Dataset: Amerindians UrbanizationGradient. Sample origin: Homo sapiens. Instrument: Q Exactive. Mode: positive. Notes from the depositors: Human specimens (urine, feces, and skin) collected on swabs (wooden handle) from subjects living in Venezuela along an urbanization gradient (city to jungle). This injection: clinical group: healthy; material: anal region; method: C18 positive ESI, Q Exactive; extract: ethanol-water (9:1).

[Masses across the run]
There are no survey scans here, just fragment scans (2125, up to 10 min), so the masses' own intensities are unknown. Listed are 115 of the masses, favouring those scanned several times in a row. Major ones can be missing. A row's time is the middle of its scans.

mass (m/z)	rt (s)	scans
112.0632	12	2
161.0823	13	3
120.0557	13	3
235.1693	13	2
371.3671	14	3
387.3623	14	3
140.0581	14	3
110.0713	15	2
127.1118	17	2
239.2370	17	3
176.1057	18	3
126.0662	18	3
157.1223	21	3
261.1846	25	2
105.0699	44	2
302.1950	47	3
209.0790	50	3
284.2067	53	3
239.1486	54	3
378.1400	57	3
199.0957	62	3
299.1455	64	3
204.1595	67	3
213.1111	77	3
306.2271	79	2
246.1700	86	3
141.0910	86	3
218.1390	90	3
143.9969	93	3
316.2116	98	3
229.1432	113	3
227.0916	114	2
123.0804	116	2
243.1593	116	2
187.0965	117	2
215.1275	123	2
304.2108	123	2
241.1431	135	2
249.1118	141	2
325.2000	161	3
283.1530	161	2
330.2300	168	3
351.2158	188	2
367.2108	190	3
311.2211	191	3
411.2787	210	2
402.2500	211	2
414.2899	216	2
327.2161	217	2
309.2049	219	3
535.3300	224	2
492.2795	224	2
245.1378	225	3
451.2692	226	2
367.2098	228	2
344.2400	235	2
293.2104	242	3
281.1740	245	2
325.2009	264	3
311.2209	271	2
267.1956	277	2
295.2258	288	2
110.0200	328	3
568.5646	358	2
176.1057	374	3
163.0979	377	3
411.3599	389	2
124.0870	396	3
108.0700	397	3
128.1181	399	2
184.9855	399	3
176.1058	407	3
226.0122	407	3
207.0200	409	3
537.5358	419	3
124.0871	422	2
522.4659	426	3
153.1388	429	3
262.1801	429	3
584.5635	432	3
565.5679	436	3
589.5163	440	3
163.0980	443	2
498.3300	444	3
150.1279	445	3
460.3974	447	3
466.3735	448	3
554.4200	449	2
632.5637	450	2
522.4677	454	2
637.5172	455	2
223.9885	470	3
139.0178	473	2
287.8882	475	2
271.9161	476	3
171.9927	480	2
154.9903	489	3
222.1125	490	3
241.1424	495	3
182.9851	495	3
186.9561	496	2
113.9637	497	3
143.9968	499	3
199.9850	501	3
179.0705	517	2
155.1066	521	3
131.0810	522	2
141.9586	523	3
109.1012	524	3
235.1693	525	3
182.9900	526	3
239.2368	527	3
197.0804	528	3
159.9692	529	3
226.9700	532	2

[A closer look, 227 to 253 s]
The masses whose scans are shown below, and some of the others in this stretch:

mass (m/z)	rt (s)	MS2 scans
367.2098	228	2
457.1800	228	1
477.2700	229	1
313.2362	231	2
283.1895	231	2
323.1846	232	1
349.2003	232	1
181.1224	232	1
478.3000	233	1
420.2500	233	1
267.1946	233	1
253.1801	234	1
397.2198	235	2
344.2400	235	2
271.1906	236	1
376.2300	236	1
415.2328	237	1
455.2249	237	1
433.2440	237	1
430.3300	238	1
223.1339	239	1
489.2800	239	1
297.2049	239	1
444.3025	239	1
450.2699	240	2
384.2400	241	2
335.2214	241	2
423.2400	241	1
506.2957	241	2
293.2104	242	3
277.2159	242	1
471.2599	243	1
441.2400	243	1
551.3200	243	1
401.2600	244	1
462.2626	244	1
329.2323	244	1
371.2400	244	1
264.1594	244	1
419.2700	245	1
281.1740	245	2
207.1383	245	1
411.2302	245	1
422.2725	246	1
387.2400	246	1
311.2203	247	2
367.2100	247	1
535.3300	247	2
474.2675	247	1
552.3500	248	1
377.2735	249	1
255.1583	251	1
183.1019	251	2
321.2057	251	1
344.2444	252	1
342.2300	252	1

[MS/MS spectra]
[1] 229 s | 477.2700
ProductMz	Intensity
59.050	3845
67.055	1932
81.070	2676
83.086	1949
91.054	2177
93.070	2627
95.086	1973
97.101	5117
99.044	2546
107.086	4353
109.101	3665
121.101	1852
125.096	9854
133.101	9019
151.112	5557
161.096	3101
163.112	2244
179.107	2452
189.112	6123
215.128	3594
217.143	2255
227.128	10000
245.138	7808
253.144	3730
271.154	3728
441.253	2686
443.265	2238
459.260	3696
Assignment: Tentative composition C23H41O10+. This ion alone may not settle the call.
Peak formulas, by exact mass:
  m/z 459.260 C23H39O9+
  m/z 271.154 C14H23O5+
  m/z 253.144 C14H21O4+
  m/z 245.138 C12H21O5+
  m/z 227.128 C12H19O4+
  m/z 217.143 C11H21O4+
  m/z 215.128 C11H19O4+
  m/z 189.112 C9H17O4+
  m/z 179.107 C11H15O2+
  m/z 163.112 C11H15O+
  m/z 161.096 C11H13O+
  m/z 151.112 C10H15O+
  m/z 109.101 C8H13+
  m/z 107.086 C8H11+
  m/z 99.044 C5H7O2+
  m/z 97.101 C7H13+
  m/z 95.086 C7H11+
  m/z 93.070 C7H9+
  m/z 91.054 C7H7+
  m/z 83.086 C6H11+
  m/z 81.070 C6H9+
  m/z 67.055 C5H7+
  m/z 59.050 C3H7O+

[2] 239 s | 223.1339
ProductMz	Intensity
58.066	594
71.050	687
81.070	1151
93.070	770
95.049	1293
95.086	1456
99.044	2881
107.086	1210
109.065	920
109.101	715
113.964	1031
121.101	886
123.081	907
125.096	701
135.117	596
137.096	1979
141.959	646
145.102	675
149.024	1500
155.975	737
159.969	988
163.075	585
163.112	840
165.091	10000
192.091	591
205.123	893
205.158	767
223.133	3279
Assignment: Likely formula C13H18O3 ([M+H]+, ion C13H19O3+).
Peak formulas, by exact mass:
  m/z 223.133 C13H19O3+ precursor
  m/z 205.123 C13H17O2+
  m/z 165.091 C10H13O2+
  m/z 163.112 C11H15O+
  m/z 163.075 C10H11O2+
  m/z 145.102 C11H13+
  m/z 137.096 C9H13O+
  m/z 135.117 C10H15+
  m/z 109.101 C8H13+
  m/z 109.065 C7H9O+
  m/z 107.086 C8H11+
  m/z 99.044 C5H7O2+
  m/z 95.086 C7H11+
  m/z 95.049 C6H7O+
  m/z 93.070 C7H9+
  m/z 81.070 C6H9+
  m/z 71.050 C4H7O+
Ranked candidates for C13H18O3 [M+H]+:
  2,5,7,8-tetramethyl-3,4-dihydrochromene-2,6-diol, Cc1c(C)c2c(c(C)c1O)CCC(C)(O)O2, p=0.10
  not listed, p=0.90

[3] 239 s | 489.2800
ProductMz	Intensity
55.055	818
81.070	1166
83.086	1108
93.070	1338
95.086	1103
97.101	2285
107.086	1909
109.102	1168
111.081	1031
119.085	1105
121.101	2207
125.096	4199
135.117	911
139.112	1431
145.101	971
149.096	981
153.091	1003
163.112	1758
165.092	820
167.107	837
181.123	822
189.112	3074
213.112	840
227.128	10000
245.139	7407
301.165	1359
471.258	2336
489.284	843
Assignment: Tentative composition C26H42NaO7+.
Peak formulas, by exact mass:
  m/z 489.284 C26H42NaO7+ precursor
  m/z 301.165 C15H25O6+
  m/z 245.139 C12H21O5+
  m/z 227.128 C12H19O4+
  m/z 213.112 C11H17O4+
  m/z 189.112 C9H17O4+
  m/z 181.123 C11H17O2+
  m/z 167.107 C10H15O2+
  m/z 165.092 C10H13O2+
  m/z 163.112 C11H15O+
  m/z 153.091 C9H13O2+
  m/z 149.096 C10H13O+
  m/z 145.101 C11H13+
  m/z 139.112 C9H15O+
  m/z 135.117 C10H15+
  m/z 119.085 C9H11+
  m/z 111.081 C7H11O+
  m/z 109.102 C8H13+
  m/z 107.086 C8H11+
  m/z 97.101 C7H13+
  m/z 95.086 C7H11+
  m/z 93.070 C7H9+
  m/z 83.086 C6H11+
  m/z 81.070 C6H9+
  m/z 55.055 C4H7+

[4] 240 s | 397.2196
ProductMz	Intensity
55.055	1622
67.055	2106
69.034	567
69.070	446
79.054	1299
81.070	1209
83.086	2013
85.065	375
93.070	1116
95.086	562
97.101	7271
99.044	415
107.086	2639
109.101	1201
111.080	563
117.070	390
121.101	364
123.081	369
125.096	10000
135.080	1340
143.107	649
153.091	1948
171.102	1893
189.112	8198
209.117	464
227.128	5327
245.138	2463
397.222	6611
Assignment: Tentative composition C19H34NaO7+. This ion alone may not settle the call.
Peak formulas, by exact mass:
  m/z 397.222 C19H34NaO7+ precursor
  m/z 245.138 C12H21O5+
  m/z 227.128 C12H19O4+
  m/z 209.117 C12H17O3+
  m/z 189.112 C9H17O4+
  m/z 171.102 C9H15O3+
  m/z 153.091 C9H13O2+
  m/z 143.107 C8H15O2+
  m/z 111.080 C7H11O+
  m/z 109.101 C8H13+
  m/z 107.086 C8H11+
  m/z 99.044 C5H7O2+
  m/z 97.101 C7H13+
  m/z 95.086 C7H11+
  m/z 93.070 C7H9+
  m/z 83.086 C6H11+
  m/z 81.070 C6H9+
  m/z 79.054 C6H7+
  m/z 69.070 C5H9+
  m/z 69.034 C4H5O+
  m/z 67.055 C5H7+
  m/z 55.055 C4H7+

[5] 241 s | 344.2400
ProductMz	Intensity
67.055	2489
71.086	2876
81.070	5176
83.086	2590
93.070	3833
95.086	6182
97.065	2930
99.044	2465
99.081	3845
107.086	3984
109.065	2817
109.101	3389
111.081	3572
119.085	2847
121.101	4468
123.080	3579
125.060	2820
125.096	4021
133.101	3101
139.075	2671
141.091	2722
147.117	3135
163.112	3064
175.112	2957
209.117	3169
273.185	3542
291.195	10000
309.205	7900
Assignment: Tentative composition C16H35NNaO5+. This ion alone may not settle the call.
Peak formulas, by exact mass:
  m/z 175.112 C12H15O+
  m/z 163.112 C11H15O+
  m/z 147.117 C11H15+
  m/z 141.091 C8H13O2+
  m/z 139.075 C8H11O2+
  m/z 125.060 C7H9O2+
  m/z 119.085 C9H11+
  m/z 111.081 C7H11O+
  m/z 109.101 C8H13+
  m/z 109.065 C7H9O+
  m/z 107.086 C8H11+
  m/z 99.081 C6H11O+
  m/z 99.044 C5H7O2+
  m/z 97.065 C6H9O+
  m/z 95.086 C7H11+
  m/z 93.070 C7H9+
  m/z 83.086 C6H11+
  m/z 81.070 C6H9+
  m/z 71.086 C5H11+
  m/z 67.055 C5H7+

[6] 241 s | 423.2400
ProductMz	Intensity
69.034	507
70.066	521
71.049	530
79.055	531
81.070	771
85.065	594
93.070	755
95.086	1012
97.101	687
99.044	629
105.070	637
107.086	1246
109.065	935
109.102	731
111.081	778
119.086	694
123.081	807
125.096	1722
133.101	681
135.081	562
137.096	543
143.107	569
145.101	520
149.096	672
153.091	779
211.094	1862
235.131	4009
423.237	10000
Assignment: Fragments with one fitting formula: 149.096 C10H13O+, 145.101 C11H13+, 143.107 C8H15O2+, 119.086 C9H11+, 111.081 C7H11O+, 109.102 C8H13+, 107.086 C8H11+, 105.070 C8H9+, 99.044 C5H7O2+, 97.101 C7H13+, 95.086 C7H11+, 93.070 C7H9+, 85.065 C5H9O+, 81.070 C6H9+, 79.055 C6H7+, 71.049 C4H7O+, 70.066 C4H8N+, 69.034 C4H5O+.

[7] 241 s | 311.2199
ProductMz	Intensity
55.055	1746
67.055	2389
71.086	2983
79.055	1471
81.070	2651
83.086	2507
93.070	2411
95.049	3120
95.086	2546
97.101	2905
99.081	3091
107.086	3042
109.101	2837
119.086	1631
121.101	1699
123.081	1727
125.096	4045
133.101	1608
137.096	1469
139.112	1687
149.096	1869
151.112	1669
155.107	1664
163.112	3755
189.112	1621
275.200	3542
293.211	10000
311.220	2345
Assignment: Composition C18H31O4+; not identified further. This scan alone may not settle the call.
Peak formulas, by exact mass:
  m/z 311.220 C18H31O4+ precursor
  m/z 293.211 C18H29O3+
  m/z 275.200 C18H27O2+
  m/z 189.112 C9H17O4+
  m/z 163.112 C11H15O+
  m/z 155.107 C9H15O2+
  m/z 151.112 C10H15O+
  m/z 149.096 C10H13O+
  m/z 139.112 C9H15O+
  m/z 137.096 C9H13O+
  m/z 119.086 C9H11+
  m/z 109.101 C8H13+
  m/z 107.086 C8H11+
  m/z 99.081 C6H11O+
  m/z 97.101 C7H13+
  m/z 95.086 C7H11+
  m/z 95.049 C6H7O+
  m/z 93.070 C7H9+
  m/z 83.086 C6H11+
  m/z 81.070 C6H9+
  m/z 79.055 C6H7+
  m/z 71.086 C5H11+
  m/z 67.055 C5H7+
  m/z 55.055 C4H7+

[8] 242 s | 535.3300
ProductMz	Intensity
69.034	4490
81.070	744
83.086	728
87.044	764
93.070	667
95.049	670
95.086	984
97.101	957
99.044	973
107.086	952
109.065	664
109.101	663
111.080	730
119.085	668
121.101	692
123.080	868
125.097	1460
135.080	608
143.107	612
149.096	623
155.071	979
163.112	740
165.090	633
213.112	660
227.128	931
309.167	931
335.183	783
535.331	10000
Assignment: Fragments with one fitting formula: 155.071 C8H11O3+, 149.096 C10H13O+, 143.107 C8H15O2+, 119.085 C9H11+, 109.101 C8H13+, 107.086 C8H11+, 97.101 C7H13+, 95.086 C7H11+, 93.070 C7H9+, 87.044 C4H7O2+, 83.086 C6H11+, 81.070 C6H9+, 69.034 C4H5O+.

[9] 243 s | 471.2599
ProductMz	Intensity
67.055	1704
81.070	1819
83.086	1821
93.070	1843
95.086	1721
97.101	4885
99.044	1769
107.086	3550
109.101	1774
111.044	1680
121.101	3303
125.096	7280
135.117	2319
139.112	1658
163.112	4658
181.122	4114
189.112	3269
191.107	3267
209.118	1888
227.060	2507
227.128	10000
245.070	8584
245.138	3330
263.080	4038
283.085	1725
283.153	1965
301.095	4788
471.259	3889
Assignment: Likely formula C24H38O9 ([M+H]+, ion C24H39O9+).
Peak formulas, by exact mass:
  m/z 471.259 C24H39O9+ precursor
  m/z 283.153 C15H23O5+
  m/z 245.138 C12H21O5+
  m/z 227.128 C12H19O4+
  m/z 209.118 C12H17O3+
  m/z 191.107 C12H15O2+
  m/z 189.112 C9H17O4+
  m/z 181.122 C11H17O2+
  m/z 163.112 C11H15O+
  m/z 139.112 C9H15O+
  m/z 135.117 C10H15+
  m/z 111.044 C6H7O2+
  m/z 109.101 C8H13+
  m/z 107.086 C8H11+
  m/z 99.044 C5H7O2+
  m/z 97.101 C7H13+
  m/z 95.086 C7H11+
  m/z 93.070 C7H9+
  m/z 83.086 C6H11+
  m/z 81.070 C6H9+
  m/z 67.055 C5H7+

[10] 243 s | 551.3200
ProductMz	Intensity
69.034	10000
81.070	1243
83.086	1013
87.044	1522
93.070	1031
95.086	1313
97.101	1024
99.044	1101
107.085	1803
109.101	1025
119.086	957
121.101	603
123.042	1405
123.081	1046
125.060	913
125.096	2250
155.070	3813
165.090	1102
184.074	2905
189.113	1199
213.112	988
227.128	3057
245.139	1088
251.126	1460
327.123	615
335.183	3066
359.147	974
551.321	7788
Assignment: Candidate ion formulas, none certain: C28H48NaO9+, score 0.19. Fragments with one fitting formula: 119.086 C9H11+, 109.101 C8H13+, 107.085 C8H11+, 99.044 C5H7O2+, 97.101 C7H13+, 95.086 C7H11+, 93.070 C7H9+, 87.044 C4H7O2+, 83.086 C6H11+, 81.070 C6H9+, 69.034 C4H5O+.

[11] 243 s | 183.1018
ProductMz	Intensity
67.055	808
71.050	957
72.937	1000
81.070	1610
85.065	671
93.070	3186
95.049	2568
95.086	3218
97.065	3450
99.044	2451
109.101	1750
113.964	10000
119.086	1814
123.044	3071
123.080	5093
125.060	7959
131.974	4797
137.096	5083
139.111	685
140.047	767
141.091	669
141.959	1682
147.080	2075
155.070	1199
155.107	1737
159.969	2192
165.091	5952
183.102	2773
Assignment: Likely formula C10H14O3 ([M+H]+, ion C10H15O3+).
Peak formulas, by exact mass:
  m/z 183.102 C10H15O3+ precursor
  m/z 165.091 C10H13O2+
  m/z 155.107 C9H15O2+
  m/z 155.070 C8H11O3+
  m/z 147.080 C10H11O+
  m/z 141.091 C8H13O2+
  m/z 139.111 C9H15O+
  m/z 137.096 C9H13O+
  m/z 125.060 C7H9O2+
  m/z 123.044 C7H7O2+
  m/z 119.086 C9H11+
  m/z 109.101 C8H13+
  m/z 99.044 C5H7O2+
  m/z 97.065 C6H9O+
  m/z 95.086 C7H11+
  m/z 95.049 C6H7O+
  m/z 93.070 C7H9+
  m/z 85.065 C5H9O+
  m/z 81.070 C6H9+
  m/z 71.050 C4H7O+
  m/z 67.055 C5H7+

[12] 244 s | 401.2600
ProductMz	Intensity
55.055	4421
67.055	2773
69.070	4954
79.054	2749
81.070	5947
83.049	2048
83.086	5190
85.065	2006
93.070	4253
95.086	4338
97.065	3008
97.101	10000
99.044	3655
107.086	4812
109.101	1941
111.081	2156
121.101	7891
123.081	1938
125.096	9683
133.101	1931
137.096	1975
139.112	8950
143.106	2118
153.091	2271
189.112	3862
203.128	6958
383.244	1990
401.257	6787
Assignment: Fragments with one fitting formula: 137.096 C9H13O+, 111.081 C7H11O+, 109.101 C8H13+, 107.086 C8H11+, 97.101 C7H13+, 97.065 C6H9O+, 95.086 C7H11+, 93.070 C7H9+, 85.065 C5H9O+, 83.086 C6H11+, 83.049 C5H7O+, 81.070 C6H9+, 79.054 C6H7+, 69.070 C5H9+, 67.055 C5H7+, 55.055 C4H7+.

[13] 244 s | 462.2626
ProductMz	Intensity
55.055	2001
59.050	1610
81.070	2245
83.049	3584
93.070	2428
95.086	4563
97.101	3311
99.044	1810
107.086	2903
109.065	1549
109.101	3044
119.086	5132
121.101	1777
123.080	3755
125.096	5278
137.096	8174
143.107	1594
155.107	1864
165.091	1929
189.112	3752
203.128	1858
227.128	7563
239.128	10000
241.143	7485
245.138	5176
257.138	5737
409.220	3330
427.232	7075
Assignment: Fragments with one fitting formula: 143.107 C8H15O2+, 119.086 C9H11+, 109.101 C8H13+, 109.065 C7H9O+, 107.086 C8H11+, 97.101 C7H13+, 95.086 C7H11+, 93.070 C7H9+, 83.049 C5H7O+, 81.070 C6H9+, 59.050 C3H7O+, 55.055 C4H7+.

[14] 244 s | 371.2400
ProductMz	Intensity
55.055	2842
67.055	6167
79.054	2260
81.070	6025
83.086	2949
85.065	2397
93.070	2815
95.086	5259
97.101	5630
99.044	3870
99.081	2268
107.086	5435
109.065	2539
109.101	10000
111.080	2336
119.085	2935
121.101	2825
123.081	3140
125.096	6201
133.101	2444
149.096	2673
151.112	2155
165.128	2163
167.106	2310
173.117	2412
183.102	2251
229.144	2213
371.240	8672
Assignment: Likely formula C18H36O6 ([M+Na]+, ion C18H36NaO6+). This ion alone may not settle the call.
Peak formulas, by exact mass:
  m/z 371.240 C18H36NaO6+ precursor
  m/z 229.144 C12H21O4+
  m/z 183.102 C10H15O3+
  m/z 173.117 C9H17O3+
  m/z 167.106 C10H15O2+
  m/z 165.128 C11H17O+
  m/z 151.112 C10H15O+
  m/z 149.096 C10H13O+
  m/z 119.085 C9H11+
  m/z 111.080 C7H11O+
  m/z 109.101 C8H13+
  m/z 109.065 C7H9O+
  m/z 107.086 C8H11+
  m/z 99.081 C6H11O+
  m/z 99.044 C5H7O2+
  m/z 97.101 C7H13+
  m/z 95.086 C7H11+
  m/z 93.070 C7H9+
  m/z 85.065 C5H9O+
  m/z 83.086 C6H11+
  m/z 81.070 C6H9+
  m/z 79.054 C6H7+
  m/z 67.055 C5H7+
  m/z 55.055 C4H7+

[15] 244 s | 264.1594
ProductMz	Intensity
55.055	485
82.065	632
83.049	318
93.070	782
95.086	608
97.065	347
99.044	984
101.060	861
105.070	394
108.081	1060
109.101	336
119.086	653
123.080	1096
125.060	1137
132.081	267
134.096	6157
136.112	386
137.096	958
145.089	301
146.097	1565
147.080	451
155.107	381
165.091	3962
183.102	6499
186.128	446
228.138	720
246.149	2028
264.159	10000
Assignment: Composition C15H22NO3+; not identified further.
Peak formulas, by exact mass:
  m/z 264.159 C15H22NO3+ precursor
  m/z 246.149 C15H20NO2+
  m/z 228.138 C15H18NO+
  m/z 186.128 C13H16N+
  m/z 183.102 C10H15O3+
  m/z 165.091 C10H13O2+
  m/z 155.107 C9H15O2+
  m/z 147.080 C10H11O+
  m/z 146.097 C10H12N+
  m/z 137.096 C9H13O+
  m/z 136.112 C9H14N+
  m/z 134.096 C9H12N+
  m/z 132.081 C9H10N+
  m/z 125.060 C7H9O2+
  m/z 119.086 C9H11+
  m/z 109.101 C8H13+
  m/z 108.081 C7H10N+
  m/z 105.070 C8H9+
  m/z 101.060 C5H9O2+
  m/z 99.044 C5H7O2+
  m/z 97.065 C6H9O+
  m/z 95.086 C7H11+
  m/z 93.070 C7H9+
  m/z 83.049 C5H7O+
  m/z 82.065 C5H8N+
  m/z 55.055 C4H7+

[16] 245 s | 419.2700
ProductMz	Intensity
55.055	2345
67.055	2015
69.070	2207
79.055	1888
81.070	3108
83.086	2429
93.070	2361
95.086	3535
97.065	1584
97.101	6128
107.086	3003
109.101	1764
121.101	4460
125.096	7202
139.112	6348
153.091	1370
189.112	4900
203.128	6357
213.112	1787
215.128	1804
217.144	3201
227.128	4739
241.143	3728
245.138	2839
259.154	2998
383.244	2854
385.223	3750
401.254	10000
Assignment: Fragments with one fitting formula: 109.101 C8H13+, 107.086 C8H11+, 97.101 C7H13+, 95.086 C7H11+, 93.070 C7H9+, 83.086 C6H11+, 81.070 C6H9+, 79.055 C6H7+, 69.070 C5H9+, 67.055 C5H7+, 55.055 C4H7+.

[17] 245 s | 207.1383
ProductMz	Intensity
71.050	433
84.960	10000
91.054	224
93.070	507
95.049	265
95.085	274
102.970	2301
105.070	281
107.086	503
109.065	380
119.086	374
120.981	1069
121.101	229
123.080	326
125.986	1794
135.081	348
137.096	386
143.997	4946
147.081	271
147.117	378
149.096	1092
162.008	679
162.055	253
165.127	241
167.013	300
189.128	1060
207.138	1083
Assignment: Likely formula C13H18O2 ([M+H]+, ion C13H19O2+). Some main peaks are unassigned, so the spectrum may be mixed.

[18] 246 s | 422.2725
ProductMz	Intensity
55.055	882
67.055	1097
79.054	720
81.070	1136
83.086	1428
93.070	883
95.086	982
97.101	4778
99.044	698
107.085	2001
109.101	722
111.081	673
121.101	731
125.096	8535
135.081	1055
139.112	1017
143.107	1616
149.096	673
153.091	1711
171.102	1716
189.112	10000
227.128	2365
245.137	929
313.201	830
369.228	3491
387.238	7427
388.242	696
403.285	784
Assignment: Likely formula C20H36O8 ([M+NH4]+, ion C20H40NO8+). This scan alone may not settle the call.
Peak formulas, by exact mass:
  m/z 387.238 C20H35O7+
  m/z 369.228 C20H33O6+
  m/z 313.201 C17H29O5+
  m/z 245.137 C12H21O5+
  m/z 227.128 C12H19O4+
  m/z 189.112 C9H17O4+
  m/z 171.102 C9H15O3+
  m/z 153.091 C9H13O2+
  m/z 149.096 C10H13O+
  m/z 143.107 C8H15O2+
  m/z 139.112 C9H15O+
  m/z 111.081 C7H11O+
  m/z 109.101 C8H13+
  m/z 107.085 C8H11+
  m/z 99.044 C5H7O2+
  m/z 97.101 C7H13+
  m/z 95.086 C7H11+
  m/z 93.070 C7H9+
  m/z 83.086 C6H11+
  m/z 81.070 C6H9+
  m/z 79.054 C6H7+
  m/z 67.055 C5H7+
  m/z 55.055 C4H7+

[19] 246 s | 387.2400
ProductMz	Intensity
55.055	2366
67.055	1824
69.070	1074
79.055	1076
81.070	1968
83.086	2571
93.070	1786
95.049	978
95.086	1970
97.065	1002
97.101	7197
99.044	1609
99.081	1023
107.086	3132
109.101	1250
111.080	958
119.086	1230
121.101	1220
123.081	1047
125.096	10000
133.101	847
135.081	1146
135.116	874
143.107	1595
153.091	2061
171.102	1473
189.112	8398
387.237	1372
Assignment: Tentative composition C20H35O7+.
Peak formulas, by exact mass:
  m/z 387.237 C20H35O7+ precursor
  m/z 189.112 C9H17O4+
  m/z 171.102 C9H15O3+
  m/z 153.091 C9H13O2+
  m/z 143.107 C8H15O2+
  m/z 135.116 C10H15+
  m/z 119.086 C9H11+
  m/z 111.080 C7H11O+
  m/z 109.101 C8H13+
  m/z 107.086 C8H11+
  m/z 99.081 C6H11O+
  m/z 99.044 C5H7O2+
  m/z 97.101 C7H13+
  m/z 97.065 C6H9O+
  m/z 95.086 C7H11+
  m/z 95.049 C6H7O+
  m/z 93.070 C7H9+
  m/z 83.086 C6H11+
  m/z 81.070 C6H9+
  m/z 79.055 C6H7+
  m/z 69.070 C5H9+
  m/z 67.055 C5H7+
  m/z 55.055 C4H7+

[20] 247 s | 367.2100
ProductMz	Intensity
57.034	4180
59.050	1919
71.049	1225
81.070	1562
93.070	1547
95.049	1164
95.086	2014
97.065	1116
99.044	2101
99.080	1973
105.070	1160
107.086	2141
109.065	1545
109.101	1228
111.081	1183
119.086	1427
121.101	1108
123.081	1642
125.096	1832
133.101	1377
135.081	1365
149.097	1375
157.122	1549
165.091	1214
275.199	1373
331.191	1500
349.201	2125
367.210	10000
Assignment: Composition C20H31O6+; not identified further. This scan alone may not settle the call.
Peak formulas, by exact mass:
  m/z 367.210 C20H31O6+ precursor
  m/z 349.201 C20H29O5+
  m/z 331.191 C20H27O4+
  m/z 275.199 C18H27O2+
  m/z 165.091 C10H13O2+
  m/z 157.122 C9H17O2+
  m/z 149.097 C10H13O+
  m/z 119.086 C9H11+
  m/z 111.081 C7H11O+
  m/z 109.101 C8H13+
  m/z 109.065 C7H9O+
  m/z 107.086 C8H11+
  m/z 105.070 C8H9+
  m/z 99.080 C6H11O+
  m/z 99.044 C5H7O2+
  m/z 97.065 C6H9O+
  m/z 95.086 C7H11+
  m/z 95.049 C6H7O+
  m/z 93.070 C7H9+
  m/z 81.070 C6H9+
  m/z 71.049 C4H7O+
  m/z 59.050 C3H7O+
  m/z 57.034 C3H5O+

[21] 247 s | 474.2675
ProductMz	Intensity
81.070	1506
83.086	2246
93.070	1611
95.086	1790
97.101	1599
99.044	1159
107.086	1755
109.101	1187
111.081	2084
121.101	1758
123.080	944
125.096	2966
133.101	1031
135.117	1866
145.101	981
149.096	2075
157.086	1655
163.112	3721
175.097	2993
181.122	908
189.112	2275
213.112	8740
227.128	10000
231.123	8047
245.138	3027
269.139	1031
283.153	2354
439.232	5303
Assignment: Tentative composition C23H40NO9+. This scan alone may not settle the call.
Peak formulas, by exact mass:
  m/z 439.232 C23H35O8+
  m/z 283.153 C15H23O5+
  m/z 269.139 C14H21O5+
  m/z 245.138 C12H21O5+
  m/z 231.123 C11H19O5+
  m/z 227.128 C12H19O4+
  m/z 213.112 C11H17O4+
  m/z 189.112 C9H17O4+
  m/z 181.122 C11H17O2+
  m/z 175.097 C8H15O4+
  m/z 163.112 C11H15O+
  m/z 157.086 C8H13O3+
  m/z 149.096 C10H13O+
  m/z 145.101 C11H13+
  m/z 135.117 C10H15+
  m/z 111.081 C7H11O+
  m/z 109.101 C8H13+
  m/z 107.086 C8H11+
  m/z 99.044 C5H7O2+
  m/z 97.101 C7H13+
  m/z 95.086 C7H11+
  m/z 93.070 C7H9+
  m/z 83.086 C6H11+
  m/z 81.070 C6H9+

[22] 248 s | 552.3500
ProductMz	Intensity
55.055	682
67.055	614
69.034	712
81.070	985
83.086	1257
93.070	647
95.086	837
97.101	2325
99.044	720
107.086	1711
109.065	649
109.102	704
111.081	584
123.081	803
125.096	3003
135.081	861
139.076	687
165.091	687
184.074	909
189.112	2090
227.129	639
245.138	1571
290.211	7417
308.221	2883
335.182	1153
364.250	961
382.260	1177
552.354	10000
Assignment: Fragments with one fitting formula: 111.081 C7H11O+, 109.102 C8H13+, 109.065 C7H9O+, 107.086 C8H11+, 97.101 C7H13+, 95.086 C7H11+, 93.070 C7H9+, 83.086 C6H11+, 81.070 C6H9+, 69.034 C4H5O+, 67.055 C5H7+, 55.055 C4H7+.

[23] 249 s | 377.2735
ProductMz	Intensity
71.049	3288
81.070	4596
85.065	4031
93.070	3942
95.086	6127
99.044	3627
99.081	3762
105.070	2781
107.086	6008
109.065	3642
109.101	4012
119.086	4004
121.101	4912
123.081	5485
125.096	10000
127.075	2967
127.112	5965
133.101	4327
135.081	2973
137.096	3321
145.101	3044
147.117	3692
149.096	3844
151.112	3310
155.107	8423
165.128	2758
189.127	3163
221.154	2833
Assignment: Candidate ion formulas, none certain: C20H41O4S+, score 0.66. The first would be C20H40O4S as [M+H]+. If C20H41O4S+: assigned ions: 189.127 C13H17O+, 165.128 C11H17O+, 155.107 C9H15O2+, 151.112 C10H15O+, 149.096 C10H13O+, 147.117 C11H15+, 145.101 C11H13+, 137.096 C9H13O+, 127.112 C8H15O+, 127.075 C7H11O2+, 119.086 C9H11+, 109.101 C8H13+, 109.065 C7H9O+, 107.086 C8H11+, 105.070 C8H9+, 99.081 C6H11O+, 99.044 C5H7O2+, 95.086 C7H11+, 93.070 C7H9+, 85.065 C5H9O+, 81.070 C6H9+, 71.049 C4H7O+.

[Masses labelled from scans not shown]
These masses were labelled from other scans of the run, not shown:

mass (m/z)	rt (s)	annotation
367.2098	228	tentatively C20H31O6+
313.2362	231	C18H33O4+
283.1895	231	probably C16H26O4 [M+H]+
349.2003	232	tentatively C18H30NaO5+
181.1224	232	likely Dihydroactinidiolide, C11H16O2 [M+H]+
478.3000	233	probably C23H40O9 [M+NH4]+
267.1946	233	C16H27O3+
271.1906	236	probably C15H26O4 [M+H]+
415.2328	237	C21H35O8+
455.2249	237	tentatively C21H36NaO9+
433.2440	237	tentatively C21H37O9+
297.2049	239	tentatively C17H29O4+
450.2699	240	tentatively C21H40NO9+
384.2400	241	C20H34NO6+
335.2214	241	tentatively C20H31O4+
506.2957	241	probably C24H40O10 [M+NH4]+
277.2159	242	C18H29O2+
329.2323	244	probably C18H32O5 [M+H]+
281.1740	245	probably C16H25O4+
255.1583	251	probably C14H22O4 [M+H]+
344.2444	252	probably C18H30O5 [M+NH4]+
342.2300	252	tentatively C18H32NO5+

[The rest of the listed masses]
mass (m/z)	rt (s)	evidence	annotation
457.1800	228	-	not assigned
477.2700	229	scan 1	tentatively C23H41O10+
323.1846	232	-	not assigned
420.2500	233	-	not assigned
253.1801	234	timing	probably [M+H-H2O]+ of the molecule that gives 271.1906 (C15H26O4)
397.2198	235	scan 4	tentatively C19H34NaO7+
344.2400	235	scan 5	tentatively C16H35NNaO5+
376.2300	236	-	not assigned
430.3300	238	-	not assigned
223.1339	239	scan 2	probably C13H18O3 [M+H]+
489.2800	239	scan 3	tentatively C26H42NaO7+
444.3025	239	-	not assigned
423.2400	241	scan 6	not assigned
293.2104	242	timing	probably [M+H-2H2O]+ of the molecule that gives 329.2323 (C18H32O5)
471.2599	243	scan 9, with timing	probably [M+H-H2O]+ of the molecule that gives 506.2957 (C24H40O10)
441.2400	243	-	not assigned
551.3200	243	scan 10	not assigned
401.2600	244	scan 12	not assigned
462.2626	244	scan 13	not assigned
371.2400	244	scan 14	probably C18H36O6 [M+Na]+
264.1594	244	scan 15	C15H22NO3+
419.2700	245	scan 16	not assigned
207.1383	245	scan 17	probably C13H18O2 [M+H]+ (the spectrum may be mixed)
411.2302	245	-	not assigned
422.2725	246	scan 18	probably C20H36O8 [M+NH4]+
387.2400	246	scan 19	tentatively C20H35O7+
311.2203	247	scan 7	probably C18H31O4+
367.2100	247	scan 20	probably C20H31O6+
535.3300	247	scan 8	not assigned
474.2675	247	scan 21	tentatively C23H40NO9+
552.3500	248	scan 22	not assigned
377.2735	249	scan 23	not assigned
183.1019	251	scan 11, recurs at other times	probably C10H14O3 [M+H]+ (perhaps background, or a peak's tail)
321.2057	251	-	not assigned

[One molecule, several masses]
- At 236 s, 2 masses probably come from one molecule, C15H26O4: 271.1906 [M+H]+ and 253.1801 [M+H-H2O]+.
- At 241 s, 2 masses probably come from one molecule, C24H40O10: 506.2957 [M+NH4]+ and 471.2599 [M+H-H2O]+.
- At 244 s, 2 masses probably come from one molecule, C18H32O5: 329.2323 [M+H]+ and 293.2104 [M+H-2H2O]+.